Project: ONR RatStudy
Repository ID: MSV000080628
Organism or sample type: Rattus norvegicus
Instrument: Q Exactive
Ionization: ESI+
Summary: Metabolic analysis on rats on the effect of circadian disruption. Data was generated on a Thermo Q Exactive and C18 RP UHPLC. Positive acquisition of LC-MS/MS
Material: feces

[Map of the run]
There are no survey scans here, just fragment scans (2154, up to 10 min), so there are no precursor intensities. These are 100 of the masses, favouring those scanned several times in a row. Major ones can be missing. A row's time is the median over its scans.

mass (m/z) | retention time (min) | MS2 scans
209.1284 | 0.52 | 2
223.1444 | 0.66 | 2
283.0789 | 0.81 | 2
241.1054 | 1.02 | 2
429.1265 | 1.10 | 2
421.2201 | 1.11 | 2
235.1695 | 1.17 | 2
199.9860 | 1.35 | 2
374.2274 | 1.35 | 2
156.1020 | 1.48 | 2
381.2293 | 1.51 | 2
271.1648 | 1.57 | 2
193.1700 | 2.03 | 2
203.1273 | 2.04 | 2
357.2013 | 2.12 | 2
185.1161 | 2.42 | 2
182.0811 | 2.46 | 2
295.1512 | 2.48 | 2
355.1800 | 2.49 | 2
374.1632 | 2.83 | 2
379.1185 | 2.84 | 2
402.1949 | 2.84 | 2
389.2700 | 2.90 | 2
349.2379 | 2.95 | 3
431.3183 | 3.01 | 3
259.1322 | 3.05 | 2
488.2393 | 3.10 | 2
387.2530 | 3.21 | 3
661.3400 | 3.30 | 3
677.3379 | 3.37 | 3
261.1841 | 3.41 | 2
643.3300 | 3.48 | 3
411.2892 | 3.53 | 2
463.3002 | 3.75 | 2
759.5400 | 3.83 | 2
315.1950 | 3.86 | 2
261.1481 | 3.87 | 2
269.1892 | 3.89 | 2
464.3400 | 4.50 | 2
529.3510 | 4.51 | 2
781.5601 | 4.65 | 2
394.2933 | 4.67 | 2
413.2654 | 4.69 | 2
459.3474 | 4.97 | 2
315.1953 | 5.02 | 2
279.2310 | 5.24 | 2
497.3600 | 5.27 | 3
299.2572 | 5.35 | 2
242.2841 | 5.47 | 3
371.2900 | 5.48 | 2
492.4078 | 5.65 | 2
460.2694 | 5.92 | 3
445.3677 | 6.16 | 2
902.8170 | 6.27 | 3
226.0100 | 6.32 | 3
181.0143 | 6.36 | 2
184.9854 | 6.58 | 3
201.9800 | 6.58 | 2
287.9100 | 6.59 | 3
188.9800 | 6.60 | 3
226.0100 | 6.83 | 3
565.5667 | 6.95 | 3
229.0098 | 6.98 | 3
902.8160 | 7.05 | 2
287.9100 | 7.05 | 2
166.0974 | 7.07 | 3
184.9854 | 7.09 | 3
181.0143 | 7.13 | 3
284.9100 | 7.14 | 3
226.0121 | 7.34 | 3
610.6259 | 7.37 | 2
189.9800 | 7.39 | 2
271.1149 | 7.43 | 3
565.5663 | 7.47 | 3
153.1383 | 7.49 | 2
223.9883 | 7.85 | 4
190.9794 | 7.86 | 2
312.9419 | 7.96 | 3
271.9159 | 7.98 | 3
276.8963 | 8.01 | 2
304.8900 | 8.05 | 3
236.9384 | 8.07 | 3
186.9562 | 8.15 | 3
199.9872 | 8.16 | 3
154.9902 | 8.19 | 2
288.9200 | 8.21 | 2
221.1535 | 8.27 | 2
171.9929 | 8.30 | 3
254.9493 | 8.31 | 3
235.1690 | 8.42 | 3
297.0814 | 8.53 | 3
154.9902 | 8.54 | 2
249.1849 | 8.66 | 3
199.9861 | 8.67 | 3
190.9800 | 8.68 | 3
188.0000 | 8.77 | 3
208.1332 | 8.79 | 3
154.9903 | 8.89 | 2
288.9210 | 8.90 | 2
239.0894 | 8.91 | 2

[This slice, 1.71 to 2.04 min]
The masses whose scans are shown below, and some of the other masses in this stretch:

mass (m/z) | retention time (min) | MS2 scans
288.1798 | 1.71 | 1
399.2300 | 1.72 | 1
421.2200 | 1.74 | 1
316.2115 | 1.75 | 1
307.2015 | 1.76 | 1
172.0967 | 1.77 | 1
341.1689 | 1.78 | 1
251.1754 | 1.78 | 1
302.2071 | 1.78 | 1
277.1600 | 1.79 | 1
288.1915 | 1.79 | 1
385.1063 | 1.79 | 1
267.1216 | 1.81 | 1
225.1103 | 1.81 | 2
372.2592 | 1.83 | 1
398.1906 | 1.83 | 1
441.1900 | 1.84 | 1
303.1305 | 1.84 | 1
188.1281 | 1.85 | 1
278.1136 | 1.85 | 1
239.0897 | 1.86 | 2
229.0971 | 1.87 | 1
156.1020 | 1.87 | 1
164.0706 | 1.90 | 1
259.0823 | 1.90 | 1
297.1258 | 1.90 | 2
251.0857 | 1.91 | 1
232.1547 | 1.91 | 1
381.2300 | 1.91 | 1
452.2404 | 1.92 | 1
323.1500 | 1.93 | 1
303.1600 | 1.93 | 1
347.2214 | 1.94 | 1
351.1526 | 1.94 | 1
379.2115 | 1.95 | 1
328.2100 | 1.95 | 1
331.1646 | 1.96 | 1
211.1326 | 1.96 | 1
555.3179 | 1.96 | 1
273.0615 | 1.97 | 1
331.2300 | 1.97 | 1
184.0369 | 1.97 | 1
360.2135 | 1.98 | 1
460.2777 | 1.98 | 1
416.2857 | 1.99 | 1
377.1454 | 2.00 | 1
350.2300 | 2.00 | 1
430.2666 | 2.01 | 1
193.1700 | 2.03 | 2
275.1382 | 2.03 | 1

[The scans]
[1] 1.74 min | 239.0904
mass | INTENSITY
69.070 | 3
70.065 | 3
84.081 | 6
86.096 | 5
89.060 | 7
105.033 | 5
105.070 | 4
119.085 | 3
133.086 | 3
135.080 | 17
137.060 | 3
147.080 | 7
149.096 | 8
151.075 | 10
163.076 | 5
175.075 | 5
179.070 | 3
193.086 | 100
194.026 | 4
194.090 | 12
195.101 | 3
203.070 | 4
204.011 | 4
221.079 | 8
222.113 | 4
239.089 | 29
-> C12H15O5+; most likely C12H14O5 as [M+H]+. No structure assigned. A better scan would help confirm this. Estimated probability 0.78.
Peaks: 89.060 C4H9O2+; 105.033 C7H5O+; 135.080 C9H11O+; 147.080 C10H11O+; 149.096 C10H13O+; 151.075 C9H11O2+; 163.076 C10H11O2+; 175.075 C11H11O2+; 193.086 C11H13O3+; 239.089 C12H15O5+ precursor

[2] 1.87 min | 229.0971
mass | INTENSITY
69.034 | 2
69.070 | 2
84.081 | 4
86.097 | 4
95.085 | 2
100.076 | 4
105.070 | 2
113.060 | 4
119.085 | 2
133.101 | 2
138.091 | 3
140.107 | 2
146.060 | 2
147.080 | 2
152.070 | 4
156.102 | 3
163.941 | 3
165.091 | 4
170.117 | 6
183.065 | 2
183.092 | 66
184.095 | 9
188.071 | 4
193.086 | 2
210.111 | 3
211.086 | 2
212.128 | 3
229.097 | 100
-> Ion formula probably C13H13N2O2+. Estimated probability 0.62.
Structure candidates for C13H12N2O2 [M+H]+, most likely first: 24% CC1=NC(C(=O)O)Cc2c1[nH]c1ccccc21; 10% 2-(ethynylamino)-3-(1H-indol-3-yl)propanoic acid, C#CNC(Cc1c[nH]c2ccccc12)C(=O)O; 5% 2-[1-(2-cyanoethyl)indol-3-yl]acetic acid, N#CCCn1cc(CC(=O)O)c2ccccc21; 61% something else
Peaks: 113.060 C6H9O2+; 152.070 C8H10NO2+; 183.092 C12H11N2+; 188.071 C11H10NO2+; 229.097 C13H13N2O2+ precursor

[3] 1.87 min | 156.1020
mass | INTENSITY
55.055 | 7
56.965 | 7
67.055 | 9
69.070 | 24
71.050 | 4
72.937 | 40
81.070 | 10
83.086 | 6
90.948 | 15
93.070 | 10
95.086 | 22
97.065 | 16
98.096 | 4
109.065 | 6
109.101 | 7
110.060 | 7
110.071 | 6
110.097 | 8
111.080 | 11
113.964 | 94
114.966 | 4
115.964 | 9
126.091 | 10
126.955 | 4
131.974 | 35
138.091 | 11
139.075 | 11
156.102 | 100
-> The ion is C8H14NO2+.

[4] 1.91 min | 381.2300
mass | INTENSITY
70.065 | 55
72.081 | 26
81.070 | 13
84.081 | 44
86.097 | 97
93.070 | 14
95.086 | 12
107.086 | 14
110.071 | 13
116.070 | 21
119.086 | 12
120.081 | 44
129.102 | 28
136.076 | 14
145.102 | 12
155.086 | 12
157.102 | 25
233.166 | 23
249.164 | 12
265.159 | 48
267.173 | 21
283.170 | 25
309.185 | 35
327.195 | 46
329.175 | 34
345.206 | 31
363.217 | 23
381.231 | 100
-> Low-mass fragments fit 157.102 C12H13+, 155.086 C12H11+, 145.102 C11H13+, 120.081 C8H10N+, 119.086 C9H11+, 116.070 C5H10NO2+, 110.071 C5H8N3+, 107.086 C8H11+, 95.086 C7H11+, 93.070 C7H9+, 86.097 C5H12N+, 84.081 C5H10N+, 81.070 C6H9+, 72.081 C4H10N+, 70.065 C4H8N+. Often a marker: 120.081 (phenylalanine immonium), 86.097 (leucine or isoleucine immonium), 84.081 (lysine or pipecolate immonium); isomers are possible. Tentative formulas, best first: C20H34N2O3P+ 0.21; C21H34ClN2O2+ 0.15. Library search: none.

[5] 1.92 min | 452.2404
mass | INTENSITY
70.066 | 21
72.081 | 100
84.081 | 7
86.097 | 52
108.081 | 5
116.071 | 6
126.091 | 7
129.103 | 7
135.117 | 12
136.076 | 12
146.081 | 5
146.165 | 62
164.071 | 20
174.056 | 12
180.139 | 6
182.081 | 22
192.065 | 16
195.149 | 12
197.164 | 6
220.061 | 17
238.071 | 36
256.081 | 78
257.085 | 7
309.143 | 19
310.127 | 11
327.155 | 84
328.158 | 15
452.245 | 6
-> Low-mass fragments fit 146.165 C7H20N3+, 146.081 C6H12NO3+, 135.117 C10H15+, 129.103 C6H13N2O+, 116.071 C5H10NO2+, 108.081 C7H10N+, 86.097 C5H12N+, 84.081 C5H10N+, 72.081 C4H10N+, 70.066 C4H8N+. Often a marker: 86.097 (leucine or isoleucine immonium), 70.066 (proline immonium); isomers are possible. No formula scored well. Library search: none.

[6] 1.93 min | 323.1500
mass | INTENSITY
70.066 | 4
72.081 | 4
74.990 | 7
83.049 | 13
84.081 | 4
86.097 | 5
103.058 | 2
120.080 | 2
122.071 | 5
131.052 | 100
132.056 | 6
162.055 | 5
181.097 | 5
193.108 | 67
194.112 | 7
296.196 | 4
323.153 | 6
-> Low-mass fragments fit 86.097 C5H12N+, 83.049 C5H7O+. No formula scored well. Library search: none.

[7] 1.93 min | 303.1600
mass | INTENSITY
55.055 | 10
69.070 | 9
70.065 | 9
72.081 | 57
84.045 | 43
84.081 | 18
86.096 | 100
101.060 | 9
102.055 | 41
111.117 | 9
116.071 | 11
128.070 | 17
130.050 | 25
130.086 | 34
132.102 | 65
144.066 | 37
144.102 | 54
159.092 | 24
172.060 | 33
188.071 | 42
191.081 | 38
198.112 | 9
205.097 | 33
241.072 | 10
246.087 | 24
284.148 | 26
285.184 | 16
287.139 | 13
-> Low-mass fragments fit 159.092 C10H11N2+, 116.071 C5H10NO2+, 111.117 C8H15+, 102.055 C4H8NO2+, 86.096 C5H12N+, 84.081 C5H10N+, 84.045 C4H6NO+, 72.081 C4H10N+, 70.065 C4H8N+, 69.070 C5H9+, 55.055 C4H7+. Often a marker: 159.092 (tryptophan immonium), 86.096 (leucine or isoleucine immonium), 84.081 (lysine or pipecolate immonium); isomers are possible. No formula scored well. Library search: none.

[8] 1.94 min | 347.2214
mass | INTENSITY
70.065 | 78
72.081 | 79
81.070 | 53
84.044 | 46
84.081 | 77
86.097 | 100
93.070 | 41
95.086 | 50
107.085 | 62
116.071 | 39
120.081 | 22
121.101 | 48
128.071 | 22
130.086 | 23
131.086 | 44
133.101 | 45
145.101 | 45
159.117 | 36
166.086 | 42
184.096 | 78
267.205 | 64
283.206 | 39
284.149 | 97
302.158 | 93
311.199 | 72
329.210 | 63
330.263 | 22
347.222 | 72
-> Neutral losses: H2O to 329.210, CH2O2 + H2O to 283.206. Low-mass fragments fit 159.117 C12H15+, 145.101 C11H13+, 131.086 C10H11+, 120.081 C8H10N+, 116.071 C5H10NO2+, 107.085 C8H11+, 95.086 C7H11+, 93.070 C7H9+, 86.097 C5H12N+, 84.081 C5H10N+, 84.044 C4H6NO+, 81.070 C6H9+, 72.081 C4H10N+, 70.065 C4H8N+. Often a marker: 120.081 (phenylalanine immonium), 86.097 (leucine or isoleucine immonium), 84.081 (lysine or pipecolate immonium); isomers are possible. No formula scored well. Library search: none.

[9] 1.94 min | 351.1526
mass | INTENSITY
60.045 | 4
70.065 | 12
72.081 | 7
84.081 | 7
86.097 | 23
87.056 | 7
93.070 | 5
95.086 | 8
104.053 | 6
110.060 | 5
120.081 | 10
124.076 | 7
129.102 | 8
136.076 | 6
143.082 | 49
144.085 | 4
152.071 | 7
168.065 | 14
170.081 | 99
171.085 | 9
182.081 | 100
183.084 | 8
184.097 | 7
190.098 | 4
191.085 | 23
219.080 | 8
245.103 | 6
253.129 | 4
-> Ion formula probably C15H24N2NaO6+. Another ion of the same compound would help confirm this. Estimated probability 0.74.
Peaks: 60.045 C2H6NO+; 70.065 C4H8N+; 72.081 C4H10N+; 84.081 C5H10N+; 86.097 C5H12N+; 87.056 C3H7N2O+; 93.070 C7H9+; 95.086 C7H11+; 110.060 C6H8NO+; 120.081 C8H10N+; 124.076 C7H10NO+; 129.102 C6H13N2O+; 136.076 C8H10NO+; 143.082 C6H11N2O2+; 152.071 C8H10NO2+; 168.065 C8H10NO3+; 170.081 C8H12NO3+; 182.081 C9H12NO3+; 184.097 C9H14NO3+; 191.085 C15H11+; 245.103 C11H17O6+

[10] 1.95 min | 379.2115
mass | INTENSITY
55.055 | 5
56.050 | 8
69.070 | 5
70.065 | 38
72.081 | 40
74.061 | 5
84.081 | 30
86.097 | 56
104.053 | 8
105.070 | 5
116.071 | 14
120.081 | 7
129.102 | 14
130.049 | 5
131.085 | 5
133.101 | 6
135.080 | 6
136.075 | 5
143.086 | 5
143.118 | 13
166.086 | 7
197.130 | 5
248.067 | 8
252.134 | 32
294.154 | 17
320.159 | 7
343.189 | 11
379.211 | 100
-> Low-mass fragments fit 143.086 C11H11+, 131.085 C10H11+, 130.049 C5H8NO3+, 129.102 C6H13N2O+, 120.081 C8H10N+, 116.071 C5H10NO2+, 105.070 C8H9+, 86.097 C5H12N+, 84.081 C5H10N+, 74.061 C3H8NO+, 72.081 C4H10N+, 70.065 C4H8N+, 69.070 C5H9+, 56.050 C3H6N+, 55.055 C4H7+. Often a marker: 86.097 (leucine or isoleucine immonium), 84.081 (lysine or pipecolate immonium), 70.065 (proline immonium); isomers are possible. No formula scored well. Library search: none.

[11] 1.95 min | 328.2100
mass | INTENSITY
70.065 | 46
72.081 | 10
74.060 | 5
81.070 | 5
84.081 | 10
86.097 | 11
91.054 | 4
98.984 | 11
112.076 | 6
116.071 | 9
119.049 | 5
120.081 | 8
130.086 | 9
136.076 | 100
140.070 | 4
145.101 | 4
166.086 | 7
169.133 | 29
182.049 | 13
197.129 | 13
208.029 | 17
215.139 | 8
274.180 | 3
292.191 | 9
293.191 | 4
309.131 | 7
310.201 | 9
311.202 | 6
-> Low-mass fragments fit 120.081 C8H10N+, 116.071 C5H10NO2+, 86.097 C5H12N+, 84.081 C5H10N+, 81.070 C6H9+, 72.081 C4H10N+, 70.065 C4H8N+. Often a marker: 70.065 (proline immonium); isomers are possible. Tentative formulas, best first: C17H30NO5+ 0.37. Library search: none.

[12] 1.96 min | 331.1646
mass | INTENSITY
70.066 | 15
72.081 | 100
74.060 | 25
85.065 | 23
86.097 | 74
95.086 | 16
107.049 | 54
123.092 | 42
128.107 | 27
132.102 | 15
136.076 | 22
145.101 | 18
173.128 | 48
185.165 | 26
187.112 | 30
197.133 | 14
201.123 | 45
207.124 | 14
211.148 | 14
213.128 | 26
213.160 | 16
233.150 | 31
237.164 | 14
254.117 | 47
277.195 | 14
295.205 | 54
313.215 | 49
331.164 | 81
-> Ion formula probably C18H23N2O4+. A better scan would help confirm this. Estimated probability 0.79.
Peaks: 70.066 C4H8N+; 72.081 C4H10N+; 74.060 C3H8NO+; 85.065 C5H9O+; 86.097 C5H12N+; 95.086 C7H11+; 107.049 C7H7O+; 123.092 C7H11N2+; 128.107 C7H14NO+; 132.102 C6H14NO2+; 136.076 C8H10NO+; 145.101 C11H13+; 173.128 C8H17N2O2+; 187.112 C13H15O+; 197.133 C15H17+; 201.123 C9H17N2O3+; 211.148 C16H19+; 213.128 C15H17O+; 254.117 C16H16NO2+; 331.164 C18H23N2O4+ precursor

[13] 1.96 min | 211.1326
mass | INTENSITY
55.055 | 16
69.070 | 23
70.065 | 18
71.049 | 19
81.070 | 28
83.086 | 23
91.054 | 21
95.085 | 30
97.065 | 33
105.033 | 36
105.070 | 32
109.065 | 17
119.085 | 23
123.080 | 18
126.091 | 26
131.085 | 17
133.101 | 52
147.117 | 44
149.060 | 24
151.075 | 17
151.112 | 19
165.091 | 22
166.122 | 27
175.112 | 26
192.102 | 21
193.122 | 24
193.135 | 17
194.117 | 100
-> Neutral losses: H2O to 193.122, 2 H2O to 175.112, C2H6O to 165.091, CH2O2 + H2O to 147.117. Low-mass fragments fit 147.117 C11H15+, 119.085 C9H11+, 105.070 C8H9+, 95.085 C7H11+, 91.054 C7H7+, 83.086 C6H11+, 81.070 C6H9+, 71.049 C4H7O+, 69.070 C5H9+, 55.055 C4H7+. Often a marker: 91.054 (benzyl or tropylium); isomers are possible. No formula scored well. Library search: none.

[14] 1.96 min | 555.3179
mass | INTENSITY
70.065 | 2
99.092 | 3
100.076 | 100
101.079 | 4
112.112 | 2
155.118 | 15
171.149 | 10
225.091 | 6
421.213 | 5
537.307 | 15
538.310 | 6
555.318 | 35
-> Ion formula probably C30H43N4O6+. A better scan would help confirm this. Estimated probability 0.69.
Peaks: 100.076 C5H10NO+; 155.118 C8H15N2O+; 171.149 C9H19N2O+; 225.091 C15H13O2+; 421.213 C25H29N2O4+; 537.307 C30H41N4O5+; 555.318 C30H43N4O6+ precursor

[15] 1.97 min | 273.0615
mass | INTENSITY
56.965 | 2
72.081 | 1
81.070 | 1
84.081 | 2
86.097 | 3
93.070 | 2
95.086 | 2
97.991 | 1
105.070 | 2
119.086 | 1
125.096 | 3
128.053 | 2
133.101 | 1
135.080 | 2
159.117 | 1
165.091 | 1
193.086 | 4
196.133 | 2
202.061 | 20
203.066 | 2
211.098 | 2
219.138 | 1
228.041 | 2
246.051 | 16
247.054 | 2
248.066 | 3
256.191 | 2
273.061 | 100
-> Ion formula probably C12H9N4O4+. A better scan would help confirm this. Estimated probability 0.71.
Peaks: 202.061 C10H8N3O2+; 228.041 C11H6N3O3+; 246.051 C11H8N3O4+; 273.061 C12H9N4O4+ precursor

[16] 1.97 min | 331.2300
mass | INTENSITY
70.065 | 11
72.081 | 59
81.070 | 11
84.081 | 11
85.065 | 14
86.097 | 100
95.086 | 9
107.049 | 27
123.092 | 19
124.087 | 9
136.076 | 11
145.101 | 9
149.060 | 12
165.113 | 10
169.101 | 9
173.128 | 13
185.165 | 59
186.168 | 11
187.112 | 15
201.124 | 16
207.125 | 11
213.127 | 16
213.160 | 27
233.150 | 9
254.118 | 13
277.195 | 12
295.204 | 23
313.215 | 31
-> Low-mass fragments fit 123.092 C7H11N2+, 95.086 C7H11+, 86.097 C5H12N+, 84.081 C5H10N+, 81.070 C6H9+, 72.081 C4H10N+, 70.065 C4H8N+. Often a marker: 86.097 (leucine or isoleucine immonium); isomers are possible. No formula scored well. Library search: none.

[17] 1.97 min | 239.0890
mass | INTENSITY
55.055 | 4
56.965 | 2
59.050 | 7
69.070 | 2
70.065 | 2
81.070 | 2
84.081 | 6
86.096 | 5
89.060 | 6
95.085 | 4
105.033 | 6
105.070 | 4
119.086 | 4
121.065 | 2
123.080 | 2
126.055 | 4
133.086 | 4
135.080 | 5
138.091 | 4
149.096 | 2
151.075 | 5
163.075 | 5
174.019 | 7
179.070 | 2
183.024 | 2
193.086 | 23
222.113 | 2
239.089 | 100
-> Low-mass fragments fit 95.085 C7H11+, 89.060 C4H9O2+, 86.096 C5H12N+, 84.081 C5H10N+, 81.070 C6H9+, 70.065 C4H8N+, 69.070 C5H9+, 59.050 C3H7O+, 55.055 C4H7+. Often a marker: 89.060 (polyethylene glycol unit), 86.096 (leucine or isoleucine immonium), 84.081 (lysine or pipecolate immonium); isomers are possible. No formula scored well. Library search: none.

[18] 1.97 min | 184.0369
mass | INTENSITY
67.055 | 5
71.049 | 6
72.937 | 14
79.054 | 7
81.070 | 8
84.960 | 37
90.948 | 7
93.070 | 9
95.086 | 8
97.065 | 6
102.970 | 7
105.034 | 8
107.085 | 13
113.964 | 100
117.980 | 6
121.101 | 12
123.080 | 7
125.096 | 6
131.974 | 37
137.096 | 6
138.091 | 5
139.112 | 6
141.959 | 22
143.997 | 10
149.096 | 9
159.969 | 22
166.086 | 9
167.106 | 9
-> Likely inorganic or metal-containing ion. Estimated probability 0.80.

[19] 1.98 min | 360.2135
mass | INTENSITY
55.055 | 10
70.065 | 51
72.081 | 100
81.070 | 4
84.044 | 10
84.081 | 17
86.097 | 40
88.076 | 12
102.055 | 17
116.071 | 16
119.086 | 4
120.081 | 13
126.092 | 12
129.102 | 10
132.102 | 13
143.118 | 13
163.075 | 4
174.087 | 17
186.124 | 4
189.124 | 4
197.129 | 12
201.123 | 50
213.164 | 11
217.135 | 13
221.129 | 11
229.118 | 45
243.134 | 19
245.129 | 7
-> C16H30N3O6+; most likely C16H29N3O6 as [M+H]+. No structure assigned. Estimated probability 0.95.
Peaks: 55.055 C4H7+; 70.065 C4H8N+; 72.081 C4H10N+; 84.044 C4H6NO+; 84.081 C5H10N+; 86.097 C5H12N+; 88.076 C4H10NO+; 102.055 C4H8NO2+; 116.071 C5H10NO2+; 120.081 C8H10N+; 126.092 C7H12NO+; 129.102 C6H13N2O+; 132.102 C6H14NO2+; 143.118 C7H15N2O+; 163.075 C10H11O2+; 174.087 C6H12N3O3+; 189.124 C8H17N2O3+; 197.129 C10H17N2O2+; 201.123 C9H17N2O3+; 229.118 C10H17N2O4+; 243.134 C11H19N2O4+; 245.129 C14H17N2O2+

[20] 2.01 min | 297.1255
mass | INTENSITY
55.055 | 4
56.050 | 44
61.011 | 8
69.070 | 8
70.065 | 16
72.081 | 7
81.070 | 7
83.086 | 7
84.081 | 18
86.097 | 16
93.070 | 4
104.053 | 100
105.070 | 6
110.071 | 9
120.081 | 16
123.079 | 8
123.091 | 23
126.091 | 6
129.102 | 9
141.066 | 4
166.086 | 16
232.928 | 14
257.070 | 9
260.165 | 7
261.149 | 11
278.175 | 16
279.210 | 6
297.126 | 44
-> [M+H]+ of C14H20N2O3S; probably H-Met-Phe-OH, CSCCC(N)C(=O)NC(Cc1ccccc1)C(=O)O or a near isomer. Estimated probability 0.87. Class: Carboxylic acids and derivatives.
Peaks: 55.055 C4H7+; 56.050 C3H6N+; 61.011 C2H5S+; 69.070 C5H9+; 70.065 C4H8N+; 72.081 C4H10N+; 81.070 C6H9+; 83.086 C6H11+; 84.081 C5H10N+; 86.097 C5H12N+; 93.070 C7H9+; 104.053 C4H10NS+; 105.070 C8H9+; 120.081 C8H10N+; 123.079 C8H11O+; 123.091 C7H11N2+; 126.091 C7H12NO+; 129.102 C6H13N2O+; 141.066 C6H9N2O2+; 166.086 C9H12NO2+; 297.126 C14H21N2O3S+ precursor

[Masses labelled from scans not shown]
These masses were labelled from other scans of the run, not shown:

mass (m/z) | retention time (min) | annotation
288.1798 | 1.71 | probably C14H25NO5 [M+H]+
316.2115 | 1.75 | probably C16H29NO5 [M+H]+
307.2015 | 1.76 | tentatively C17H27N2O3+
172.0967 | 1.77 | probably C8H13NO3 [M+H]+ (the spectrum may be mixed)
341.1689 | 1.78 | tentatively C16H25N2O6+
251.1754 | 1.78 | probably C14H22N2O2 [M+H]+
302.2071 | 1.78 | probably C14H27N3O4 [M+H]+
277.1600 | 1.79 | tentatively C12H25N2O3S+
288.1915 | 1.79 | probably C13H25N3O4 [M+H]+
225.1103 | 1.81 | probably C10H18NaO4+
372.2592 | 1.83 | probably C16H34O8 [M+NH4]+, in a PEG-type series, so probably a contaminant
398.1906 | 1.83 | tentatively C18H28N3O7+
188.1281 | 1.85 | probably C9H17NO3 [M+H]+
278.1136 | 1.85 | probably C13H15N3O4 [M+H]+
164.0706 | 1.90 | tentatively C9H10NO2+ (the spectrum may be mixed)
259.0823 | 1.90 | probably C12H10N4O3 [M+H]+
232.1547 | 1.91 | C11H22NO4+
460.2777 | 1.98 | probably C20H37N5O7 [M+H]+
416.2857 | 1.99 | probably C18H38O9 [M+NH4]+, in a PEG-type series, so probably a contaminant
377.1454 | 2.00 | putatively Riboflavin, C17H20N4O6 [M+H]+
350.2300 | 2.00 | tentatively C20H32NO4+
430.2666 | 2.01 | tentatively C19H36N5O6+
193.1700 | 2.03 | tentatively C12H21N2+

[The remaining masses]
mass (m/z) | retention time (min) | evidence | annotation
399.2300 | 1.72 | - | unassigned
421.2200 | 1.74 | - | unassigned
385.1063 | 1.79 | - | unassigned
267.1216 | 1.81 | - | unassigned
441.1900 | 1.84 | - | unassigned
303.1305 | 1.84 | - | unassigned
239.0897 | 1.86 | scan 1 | probably C12H14O5 [M+H]+
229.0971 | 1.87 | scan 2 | tentatively C13H13N2O2+
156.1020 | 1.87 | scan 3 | probably C8H14NO2+
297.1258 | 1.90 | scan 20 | likely H-Met-Phe-OH or an isomer, C14H20N2O3S [M+H]+
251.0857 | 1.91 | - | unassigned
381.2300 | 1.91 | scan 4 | unassigned
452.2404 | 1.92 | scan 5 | unassigned
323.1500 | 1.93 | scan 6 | unassigned
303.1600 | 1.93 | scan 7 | unassigned
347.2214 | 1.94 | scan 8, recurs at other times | unassigned (perhaps background, or a peak's tail)
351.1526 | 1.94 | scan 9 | tentatively C15H24N2NaO6+
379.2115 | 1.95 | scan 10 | unassigned
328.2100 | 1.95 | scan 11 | unassigned
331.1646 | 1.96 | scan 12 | tentatively C18H23N2O4+
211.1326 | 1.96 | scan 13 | unassigned
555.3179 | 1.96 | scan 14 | tentatively C30H43N4O6+
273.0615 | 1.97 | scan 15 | tentatively C12H9N4O4+
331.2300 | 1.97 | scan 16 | unassigned
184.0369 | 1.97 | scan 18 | probably an inorganic or metal-containing ion
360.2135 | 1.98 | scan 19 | probably C16H29N3O6 [M+H]+
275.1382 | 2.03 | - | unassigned